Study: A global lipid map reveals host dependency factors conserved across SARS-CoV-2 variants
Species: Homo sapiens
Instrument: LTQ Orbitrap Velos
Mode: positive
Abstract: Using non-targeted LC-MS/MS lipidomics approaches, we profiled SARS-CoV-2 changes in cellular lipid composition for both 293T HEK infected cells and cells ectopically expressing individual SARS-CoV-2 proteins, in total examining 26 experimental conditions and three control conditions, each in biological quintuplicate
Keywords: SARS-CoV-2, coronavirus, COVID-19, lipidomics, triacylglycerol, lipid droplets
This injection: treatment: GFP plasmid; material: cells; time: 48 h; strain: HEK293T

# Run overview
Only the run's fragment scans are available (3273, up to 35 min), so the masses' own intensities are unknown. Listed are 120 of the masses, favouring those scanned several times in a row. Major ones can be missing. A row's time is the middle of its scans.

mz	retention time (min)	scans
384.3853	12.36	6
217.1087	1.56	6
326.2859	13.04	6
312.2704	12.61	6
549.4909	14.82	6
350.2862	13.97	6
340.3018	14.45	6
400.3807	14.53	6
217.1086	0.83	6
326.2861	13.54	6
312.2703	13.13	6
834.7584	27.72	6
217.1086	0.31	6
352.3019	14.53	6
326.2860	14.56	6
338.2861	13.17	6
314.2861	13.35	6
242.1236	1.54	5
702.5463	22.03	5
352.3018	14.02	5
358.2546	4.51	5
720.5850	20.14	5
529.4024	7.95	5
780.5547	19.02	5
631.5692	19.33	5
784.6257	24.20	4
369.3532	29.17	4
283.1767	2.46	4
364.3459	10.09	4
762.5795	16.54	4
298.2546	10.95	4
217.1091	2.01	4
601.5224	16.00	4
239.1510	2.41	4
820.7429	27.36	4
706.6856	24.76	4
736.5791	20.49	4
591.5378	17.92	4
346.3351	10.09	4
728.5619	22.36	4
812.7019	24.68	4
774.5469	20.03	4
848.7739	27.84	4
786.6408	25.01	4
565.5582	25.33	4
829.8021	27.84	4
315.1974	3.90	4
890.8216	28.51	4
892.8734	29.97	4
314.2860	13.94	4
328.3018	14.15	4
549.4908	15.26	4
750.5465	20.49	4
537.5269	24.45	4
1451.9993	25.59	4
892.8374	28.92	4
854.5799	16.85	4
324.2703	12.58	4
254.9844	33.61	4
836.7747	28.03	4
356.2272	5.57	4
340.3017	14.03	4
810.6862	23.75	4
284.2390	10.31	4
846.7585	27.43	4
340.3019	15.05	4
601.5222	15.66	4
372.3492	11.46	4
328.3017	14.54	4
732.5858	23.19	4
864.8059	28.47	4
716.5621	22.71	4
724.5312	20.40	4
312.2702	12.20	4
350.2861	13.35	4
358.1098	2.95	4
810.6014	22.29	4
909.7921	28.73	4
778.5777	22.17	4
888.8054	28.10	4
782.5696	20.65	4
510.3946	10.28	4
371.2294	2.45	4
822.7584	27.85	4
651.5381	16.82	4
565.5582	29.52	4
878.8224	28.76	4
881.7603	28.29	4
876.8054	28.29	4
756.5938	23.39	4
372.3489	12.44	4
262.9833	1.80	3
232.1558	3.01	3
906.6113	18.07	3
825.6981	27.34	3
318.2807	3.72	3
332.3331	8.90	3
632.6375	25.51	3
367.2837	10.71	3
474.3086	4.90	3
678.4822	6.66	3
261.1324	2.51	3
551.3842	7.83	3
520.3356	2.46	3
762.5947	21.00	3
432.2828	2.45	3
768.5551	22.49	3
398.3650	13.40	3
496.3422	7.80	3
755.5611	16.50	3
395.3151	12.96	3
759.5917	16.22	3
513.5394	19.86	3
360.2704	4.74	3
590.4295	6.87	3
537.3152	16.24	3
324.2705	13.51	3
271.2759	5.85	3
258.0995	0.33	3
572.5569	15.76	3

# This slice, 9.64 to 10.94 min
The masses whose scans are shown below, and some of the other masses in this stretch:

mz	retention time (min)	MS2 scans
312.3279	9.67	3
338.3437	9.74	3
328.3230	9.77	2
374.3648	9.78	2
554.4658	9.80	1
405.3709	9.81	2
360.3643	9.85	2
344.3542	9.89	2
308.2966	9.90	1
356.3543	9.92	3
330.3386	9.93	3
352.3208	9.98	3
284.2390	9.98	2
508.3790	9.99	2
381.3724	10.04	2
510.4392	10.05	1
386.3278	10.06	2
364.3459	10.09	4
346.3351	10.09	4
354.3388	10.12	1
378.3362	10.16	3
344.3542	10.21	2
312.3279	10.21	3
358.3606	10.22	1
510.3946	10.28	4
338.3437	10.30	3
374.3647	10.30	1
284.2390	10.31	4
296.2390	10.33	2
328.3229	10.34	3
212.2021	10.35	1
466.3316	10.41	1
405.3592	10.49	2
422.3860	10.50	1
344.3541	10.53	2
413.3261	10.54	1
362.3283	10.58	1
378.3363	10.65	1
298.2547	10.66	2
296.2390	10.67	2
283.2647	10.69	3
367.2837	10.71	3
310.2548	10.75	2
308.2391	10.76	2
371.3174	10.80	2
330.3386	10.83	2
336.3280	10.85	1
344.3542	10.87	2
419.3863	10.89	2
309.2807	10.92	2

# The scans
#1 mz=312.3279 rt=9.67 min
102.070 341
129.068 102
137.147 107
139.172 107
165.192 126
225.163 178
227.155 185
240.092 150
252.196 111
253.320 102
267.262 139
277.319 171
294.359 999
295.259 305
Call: Best ion formula, uncertain: C20H42NO+. This scan alone may not settle the call. Much of the strong signal is not assigned to this ion.

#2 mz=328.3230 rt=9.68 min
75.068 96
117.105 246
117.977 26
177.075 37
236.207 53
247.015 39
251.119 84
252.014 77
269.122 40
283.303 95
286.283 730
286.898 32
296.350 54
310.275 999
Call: Best ion formula, uncertain: C20H42NO2+. Much of the strong signal is not assigned to this ion.

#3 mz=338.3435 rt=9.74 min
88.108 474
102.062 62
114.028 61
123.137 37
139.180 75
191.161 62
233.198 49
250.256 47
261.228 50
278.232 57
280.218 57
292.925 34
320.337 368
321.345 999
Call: Best ion formula, uncertain: C22H44NO+. This scan alone may not settle the call. Much of the strong signal is not assigned to this ion.

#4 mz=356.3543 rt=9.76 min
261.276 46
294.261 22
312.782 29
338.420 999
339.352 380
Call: Best ion formula, uncertain: C22H46NO2+. Much of the strong signal is not assigned to this ion.

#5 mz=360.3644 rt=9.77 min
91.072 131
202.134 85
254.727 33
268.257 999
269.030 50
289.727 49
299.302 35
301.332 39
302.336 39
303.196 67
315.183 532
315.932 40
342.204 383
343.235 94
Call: Best ion formula, uncertain: C25H46N+. Much of the strong signal is not assigned to this ion.

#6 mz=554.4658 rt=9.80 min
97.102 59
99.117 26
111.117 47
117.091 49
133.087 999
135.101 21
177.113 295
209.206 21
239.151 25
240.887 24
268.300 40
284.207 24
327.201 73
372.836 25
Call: Likely formula C29H60O8 ([M+NH4]+, ion C29H64NO8+). Confidence 0.90. Likely class: Organooxygen compounds. This scan alone may not settle the call.
Assigned peaks:
m/z 97.102 C7H13+
m/z 111.117 C8H15+

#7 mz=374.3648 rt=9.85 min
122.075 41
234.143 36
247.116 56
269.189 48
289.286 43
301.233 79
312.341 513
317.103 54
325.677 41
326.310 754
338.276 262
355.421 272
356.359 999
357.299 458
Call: Best ion formula, uncertain: C22H48NO3+. Much of the strong signal is not assigned to this ion.

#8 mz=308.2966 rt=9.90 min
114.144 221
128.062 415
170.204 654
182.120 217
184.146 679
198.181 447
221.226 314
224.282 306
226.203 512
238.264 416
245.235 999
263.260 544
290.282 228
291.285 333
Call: Best ion formula, uncertain: C20H38NO+. This scan alone may not settle the call. Much of the strong signal is not assigned to this ion.

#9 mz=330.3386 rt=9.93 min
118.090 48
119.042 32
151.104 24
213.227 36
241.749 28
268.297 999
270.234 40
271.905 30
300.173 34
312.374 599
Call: Best ion formula, uncertain: C20H44NO2+. Much of the strong signal is not assigned to this ion.

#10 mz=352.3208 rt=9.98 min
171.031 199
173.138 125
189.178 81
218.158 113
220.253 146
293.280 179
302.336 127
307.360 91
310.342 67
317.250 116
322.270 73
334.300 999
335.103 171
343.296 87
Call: Best ion formula, uncertain: C20H43NNaO2+. This ion alone may not settle the call. Much of the strong signal is not assigned to this ion.

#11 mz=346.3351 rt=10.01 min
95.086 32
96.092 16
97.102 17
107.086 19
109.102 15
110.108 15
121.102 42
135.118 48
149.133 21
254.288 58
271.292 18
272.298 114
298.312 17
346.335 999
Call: By mass alone: 135.118 C10H15+, 121.102 C9H13+, 109.102 C8H13+, 107.086 C8H11+, 95.086 C7H11+.

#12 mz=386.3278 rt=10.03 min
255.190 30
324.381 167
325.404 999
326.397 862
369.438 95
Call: Best ion formula, uncertain: C22H44NO4+. This scan alone may not settle the call. Much of the strong signal is not assigned to this ion.

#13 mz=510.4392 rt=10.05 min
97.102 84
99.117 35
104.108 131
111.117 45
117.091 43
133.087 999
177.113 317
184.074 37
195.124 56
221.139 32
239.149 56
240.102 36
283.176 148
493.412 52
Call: Tentatively CCCCCCCCCCCCCCCOCCOCCOCCOCCOCCOCCO or a related isomer (C27H56O7, [M+NH4]+). Confidence 0.53. Likely class: Organooxygen compounds.
Structure candidates for C27H56O7 [M+NH4]+, most likely first:
27% CCCCCCCCCCCCCCCOCCOCCOCCOCCOCCOCCO
73% none of these
Assigned peaks:
m/z 97.102 C7H13+
m/z 111.117 C8H15+
m/z 117.091 C6H13O2+
m/z 195.124 C8H19O5+
m/z 283.176 C12H27O7+
m/z 493.412 C27H57O7+ loss of NH3

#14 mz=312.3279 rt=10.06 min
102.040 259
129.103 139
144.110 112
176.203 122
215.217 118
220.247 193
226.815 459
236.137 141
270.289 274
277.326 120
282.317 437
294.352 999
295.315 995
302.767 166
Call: Best ion formula, uncertain: C20H42NO+. This scan alone may not settle the call. Much of the strong signal is not assigned to this ion.

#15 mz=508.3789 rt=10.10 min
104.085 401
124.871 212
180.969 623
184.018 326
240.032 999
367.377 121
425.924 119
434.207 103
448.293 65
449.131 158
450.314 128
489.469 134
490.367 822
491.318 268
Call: Best ion formula, uncertain: C26H55NO6P+.

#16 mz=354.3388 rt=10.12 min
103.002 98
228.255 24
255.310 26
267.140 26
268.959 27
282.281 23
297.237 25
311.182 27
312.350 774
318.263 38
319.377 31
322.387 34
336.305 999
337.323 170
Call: Best ion formula, uncertain: C22H44NO2+. This scan alone may not settle the call. Confidence 0.75.

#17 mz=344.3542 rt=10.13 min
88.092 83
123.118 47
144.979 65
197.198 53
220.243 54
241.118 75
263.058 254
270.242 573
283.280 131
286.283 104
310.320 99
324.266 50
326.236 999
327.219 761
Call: Best ion formula, uncertain: C21H46NO2+. This scan alone may not settle the call. Much of the strong signal is not assigned to this ion.

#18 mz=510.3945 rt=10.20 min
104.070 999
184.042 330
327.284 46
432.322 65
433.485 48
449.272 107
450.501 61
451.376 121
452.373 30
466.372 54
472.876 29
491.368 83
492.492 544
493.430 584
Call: Best ion formula, uncertain: C26H57NO6P+.

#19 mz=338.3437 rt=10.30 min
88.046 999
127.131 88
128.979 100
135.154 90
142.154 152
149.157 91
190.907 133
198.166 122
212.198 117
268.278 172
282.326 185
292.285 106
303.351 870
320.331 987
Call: Best ion formula, uncertain: C22H44NO+. This scan alone may not settle the call. Much of the strong signal is not assigned to this ion.

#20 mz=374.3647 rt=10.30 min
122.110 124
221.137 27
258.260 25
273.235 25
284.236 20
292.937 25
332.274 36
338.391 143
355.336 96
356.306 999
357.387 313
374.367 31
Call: Best ion formula, uncertain: C22H48NO3+. This scan alone may not settle the call. Much of the strong signal is not assigned to this ion.

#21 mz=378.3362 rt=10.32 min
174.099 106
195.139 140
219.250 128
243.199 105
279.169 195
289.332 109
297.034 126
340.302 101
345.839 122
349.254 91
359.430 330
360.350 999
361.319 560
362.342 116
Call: Ion formula C22H45NNaO2+; adduct and structure open. This ion alone may not settle the call. Much of the strong signal is not assigned to this ion.

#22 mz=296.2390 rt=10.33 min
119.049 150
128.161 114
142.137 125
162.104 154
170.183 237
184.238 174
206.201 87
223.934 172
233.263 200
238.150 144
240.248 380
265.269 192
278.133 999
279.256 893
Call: Best ion formula, uncertain: C21H30N+. This scan alone may not settle the call. Much of the strong signal is not assigned to this ion.

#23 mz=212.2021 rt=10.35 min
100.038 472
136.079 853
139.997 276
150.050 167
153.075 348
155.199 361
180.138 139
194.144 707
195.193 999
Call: Best ion formula, uncertain: C13H26NO+. Much of the strong signal is not assigned to this ion.

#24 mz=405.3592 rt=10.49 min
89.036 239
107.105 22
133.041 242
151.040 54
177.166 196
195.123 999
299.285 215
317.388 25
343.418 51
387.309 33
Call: Best ion formula, uncertain: C23H49O5+. Confidence 0.51.
Structure candidates for C23H48O5 [M+H]+, most likely first:
35% 2-[2-[2-(2-pentadecoxyethoxy)ethoxy]ethoxy]ethanol, CCCCCCCCCCCCCCCOCCOCCOCCOCCO
65% none of these
Assigned peaks:
m/z 195.123 C8H19O5+

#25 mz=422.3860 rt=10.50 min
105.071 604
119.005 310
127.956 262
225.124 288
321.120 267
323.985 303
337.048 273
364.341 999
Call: Best ion formula, uncertain: C23H52NO5+. This scan alone may not settle the call.

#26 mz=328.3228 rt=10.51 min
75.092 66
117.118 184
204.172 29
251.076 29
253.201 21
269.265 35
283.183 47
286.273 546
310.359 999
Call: Best ion formula, uncertain: C20H42NO2+. Much of the strong signal is not assigned to this ion.

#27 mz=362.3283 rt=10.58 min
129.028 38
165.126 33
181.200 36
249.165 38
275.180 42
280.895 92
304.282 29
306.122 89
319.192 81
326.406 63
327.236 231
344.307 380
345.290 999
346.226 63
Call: Best ion formula, uncertain: C20H44NO4+.

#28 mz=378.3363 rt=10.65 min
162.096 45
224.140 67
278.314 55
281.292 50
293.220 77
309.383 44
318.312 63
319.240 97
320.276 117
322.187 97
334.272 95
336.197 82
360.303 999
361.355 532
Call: Ion formula C22H45NNaO2+; adduct and structure open. This ion alone may not settle the call. Confidence 0.95.

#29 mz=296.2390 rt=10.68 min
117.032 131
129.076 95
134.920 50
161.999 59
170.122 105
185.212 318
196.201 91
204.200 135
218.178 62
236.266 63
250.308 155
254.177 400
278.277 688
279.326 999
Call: Best ion formula, uncertain: C21H30N+. This scan alone may not settle the call. Much of the strong signal is not assigned to this ion.

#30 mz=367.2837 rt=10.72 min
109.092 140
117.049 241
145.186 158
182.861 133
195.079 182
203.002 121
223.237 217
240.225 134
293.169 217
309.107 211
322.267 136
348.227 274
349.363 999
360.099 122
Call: Best ion formula, uncertain: C20H40NaO4+. This ion alone may not settle the call. Much of the strong signal is not assigned to this ion.

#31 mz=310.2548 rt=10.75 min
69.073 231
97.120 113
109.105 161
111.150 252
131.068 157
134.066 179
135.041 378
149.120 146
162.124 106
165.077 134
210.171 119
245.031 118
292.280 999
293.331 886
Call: No annotation.

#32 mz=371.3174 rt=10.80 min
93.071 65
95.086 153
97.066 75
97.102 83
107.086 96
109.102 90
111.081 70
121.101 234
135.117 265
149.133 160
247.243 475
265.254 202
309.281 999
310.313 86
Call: Likely formula C22H42O4 ([M+H]+, ion C22H43O4+). Confidence 0.98. Likely class: Fatty Acyls.
Structure candidates for C22H42O4 [M+H]+, most likely first:
48% 2-(2-hydroxyethoxy)ethyl (Z)-octadec-9-enoate, CCCCCCCCC=CCCCCCCCC(=O)OCCOCCO
52% none of these
Assigned peaks:
m/z 93.071 C7H9+
m/z 95.086 C7H11+
m/z 97.066 C6H9O+
m/z 97.102 C7H13+
m/z 107.086 C8H11+
m/z 109.102 C8H13+
m/z 111.081 C7H11O+
m/z 121.101 C9H13+
m/z 135.117 C10H15+
m/z 149.133 C11H17+
m/z 265.254 C18H33O+ loss of C4H10O3
m/z 309.281 C20H37O2+ loss of C2H6O2

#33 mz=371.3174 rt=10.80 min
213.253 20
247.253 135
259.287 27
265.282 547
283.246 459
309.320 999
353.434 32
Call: Best ion formula, uncertain: C22H43O4+. This scan alone may not settle the call. Much of the strong signal is not assigned to this ion.

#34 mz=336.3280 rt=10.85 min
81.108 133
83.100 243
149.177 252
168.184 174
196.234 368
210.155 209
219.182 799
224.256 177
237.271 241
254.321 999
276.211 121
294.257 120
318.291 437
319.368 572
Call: Best ion formula, uncertain: C22H42NO+. This scan alone may not settle the call. Much of the strong signal is not assigned to this ion.

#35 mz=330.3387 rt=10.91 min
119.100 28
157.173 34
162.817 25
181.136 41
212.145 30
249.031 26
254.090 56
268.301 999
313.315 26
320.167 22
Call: Ion formula C20H44NO2+; adduct and structure open. Confidence 0.95.
Assigned peaks:
m/z 268.301 C18H38N+ loss of C2H6O2

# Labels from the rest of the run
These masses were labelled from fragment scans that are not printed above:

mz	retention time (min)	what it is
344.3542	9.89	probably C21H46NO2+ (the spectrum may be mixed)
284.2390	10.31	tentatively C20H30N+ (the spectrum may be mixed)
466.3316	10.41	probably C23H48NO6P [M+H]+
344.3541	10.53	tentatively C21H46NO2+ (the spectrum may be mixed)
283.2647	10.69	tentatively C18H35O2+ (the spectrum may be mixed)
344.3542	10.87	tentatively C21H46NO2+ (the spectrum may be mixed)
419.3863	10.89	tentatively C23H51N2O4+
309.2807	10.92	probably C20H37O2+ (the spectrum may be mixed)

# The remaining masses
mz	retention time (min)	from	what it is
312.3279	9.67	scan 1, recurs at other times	tentatively C20H42NO+ (the spectrum may be mixed) (perhaps background, or a peak's tail)
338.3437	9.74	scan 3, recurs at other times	tentatively C22H44NO+ (the spectrum may be mixed) (perhaps background, or a peak's tail)
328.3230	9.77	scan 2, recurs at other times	tentatively C20H42NO2+ (the spectrum may be mixed) (perhaps background, or a peak's tail)
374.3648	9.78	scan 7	tentatively C22H48NO3+ (the spectrum may be mixed)
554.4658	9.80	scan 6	probably C29H60O8 [M+NH4]+
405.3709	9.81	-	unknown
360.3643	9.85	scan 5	tentatively C25H46N+ (the spectrum may be mixed)
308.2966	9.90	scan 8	tentatively C20H38NO+ (the spectrum may be mixed)
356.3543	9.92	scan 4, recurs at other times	tentatively C22H46NO2+ (the spectrum may be mixed) (perhaps background, or a peak's tail)
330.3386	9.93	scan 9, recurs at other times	tentatively C20H44NO2+ (the spectrum may be mixed) (perhaps background, or a peak's tail)
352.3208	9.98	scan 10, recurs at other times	tentatively C20H43NNaO2+ (the spectrum may be mixed) (perhaps background, or a peak's tail)
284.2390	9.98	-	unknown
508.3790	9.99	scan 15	tentatively C26H55NO6P+
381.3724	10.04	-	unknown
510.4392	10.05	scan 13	tentatively CCCCCCCCCCCCCCCOCCOCCOCCOCCOCCOCCO or an isomer, C27H56O7 [M+NH4]+, usually a lab contaminant
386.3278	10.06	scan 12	tentatively C22H44NO4+ (the spectrum may be mixed)
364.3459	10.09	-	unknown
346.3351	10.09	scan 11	unknown
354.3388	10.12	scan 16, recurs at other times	tentatively C22H44NO2+ (perhaps background, or a peak's tail)
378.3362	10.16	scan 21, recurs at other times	probably C22H45NNaO2+ (the spectrum may be mixed) (perhaps background, or a peak's tail)
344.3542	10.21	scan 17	tentatively C21H46NO2+ (the spectrum may be mixed)
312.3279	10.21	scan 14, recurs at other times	tentatively C20H42NO+ (the spectrum may be mixed) (perhaps background, or a peak's tail)
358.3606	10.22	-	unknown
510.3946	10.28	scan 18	tentatively C26H57NO6P+
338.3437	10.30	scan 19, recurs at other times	tentatively C22H44NO+ (the spectrum may be mixed) (perhaps background, or a peak's tail)
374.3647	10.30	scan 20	tentatively C22H48NO3+ (the spectrum may be mixed)
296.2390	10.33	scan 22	tentatively C21H30N+ (the spectrum may be mixed)
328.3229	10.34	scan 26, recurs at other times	tentatively C20H42NO2+ (the spectrum may be mixed) (perhaps background, or a peak's tail)
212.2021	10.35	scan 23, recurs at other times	tentatively C13H26NO+ (the spectrum may be mixed) (perhaps background, or a peak's tail)
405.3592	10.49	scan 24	tentatively C23H49O5+
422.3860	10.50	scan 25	tentatively C23H52NO5+
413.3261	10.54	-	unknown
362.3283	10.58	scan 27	tentatively C20H44NO4+
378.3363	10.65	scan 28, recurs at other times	probably C22H45NNaO2+ (perhaps background, or a peak's tail)
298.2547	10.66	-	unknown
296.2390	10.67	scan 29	tentatively C21H30N+ (the spectrum may be mixed)
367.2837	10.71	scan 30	tentatively C20H40NaO4+ (the spectrum may be mixed)
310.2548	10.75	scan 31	unknown
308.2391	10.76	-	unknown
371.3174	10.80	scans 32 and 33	probably C22H42O4 [M+H]+
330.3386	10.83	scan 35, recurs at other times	C20H44NO2+ (perhaps background, or a peak's tail)
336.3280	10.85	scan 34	tentatively C22H42NO+ (the spectrum may be mixed)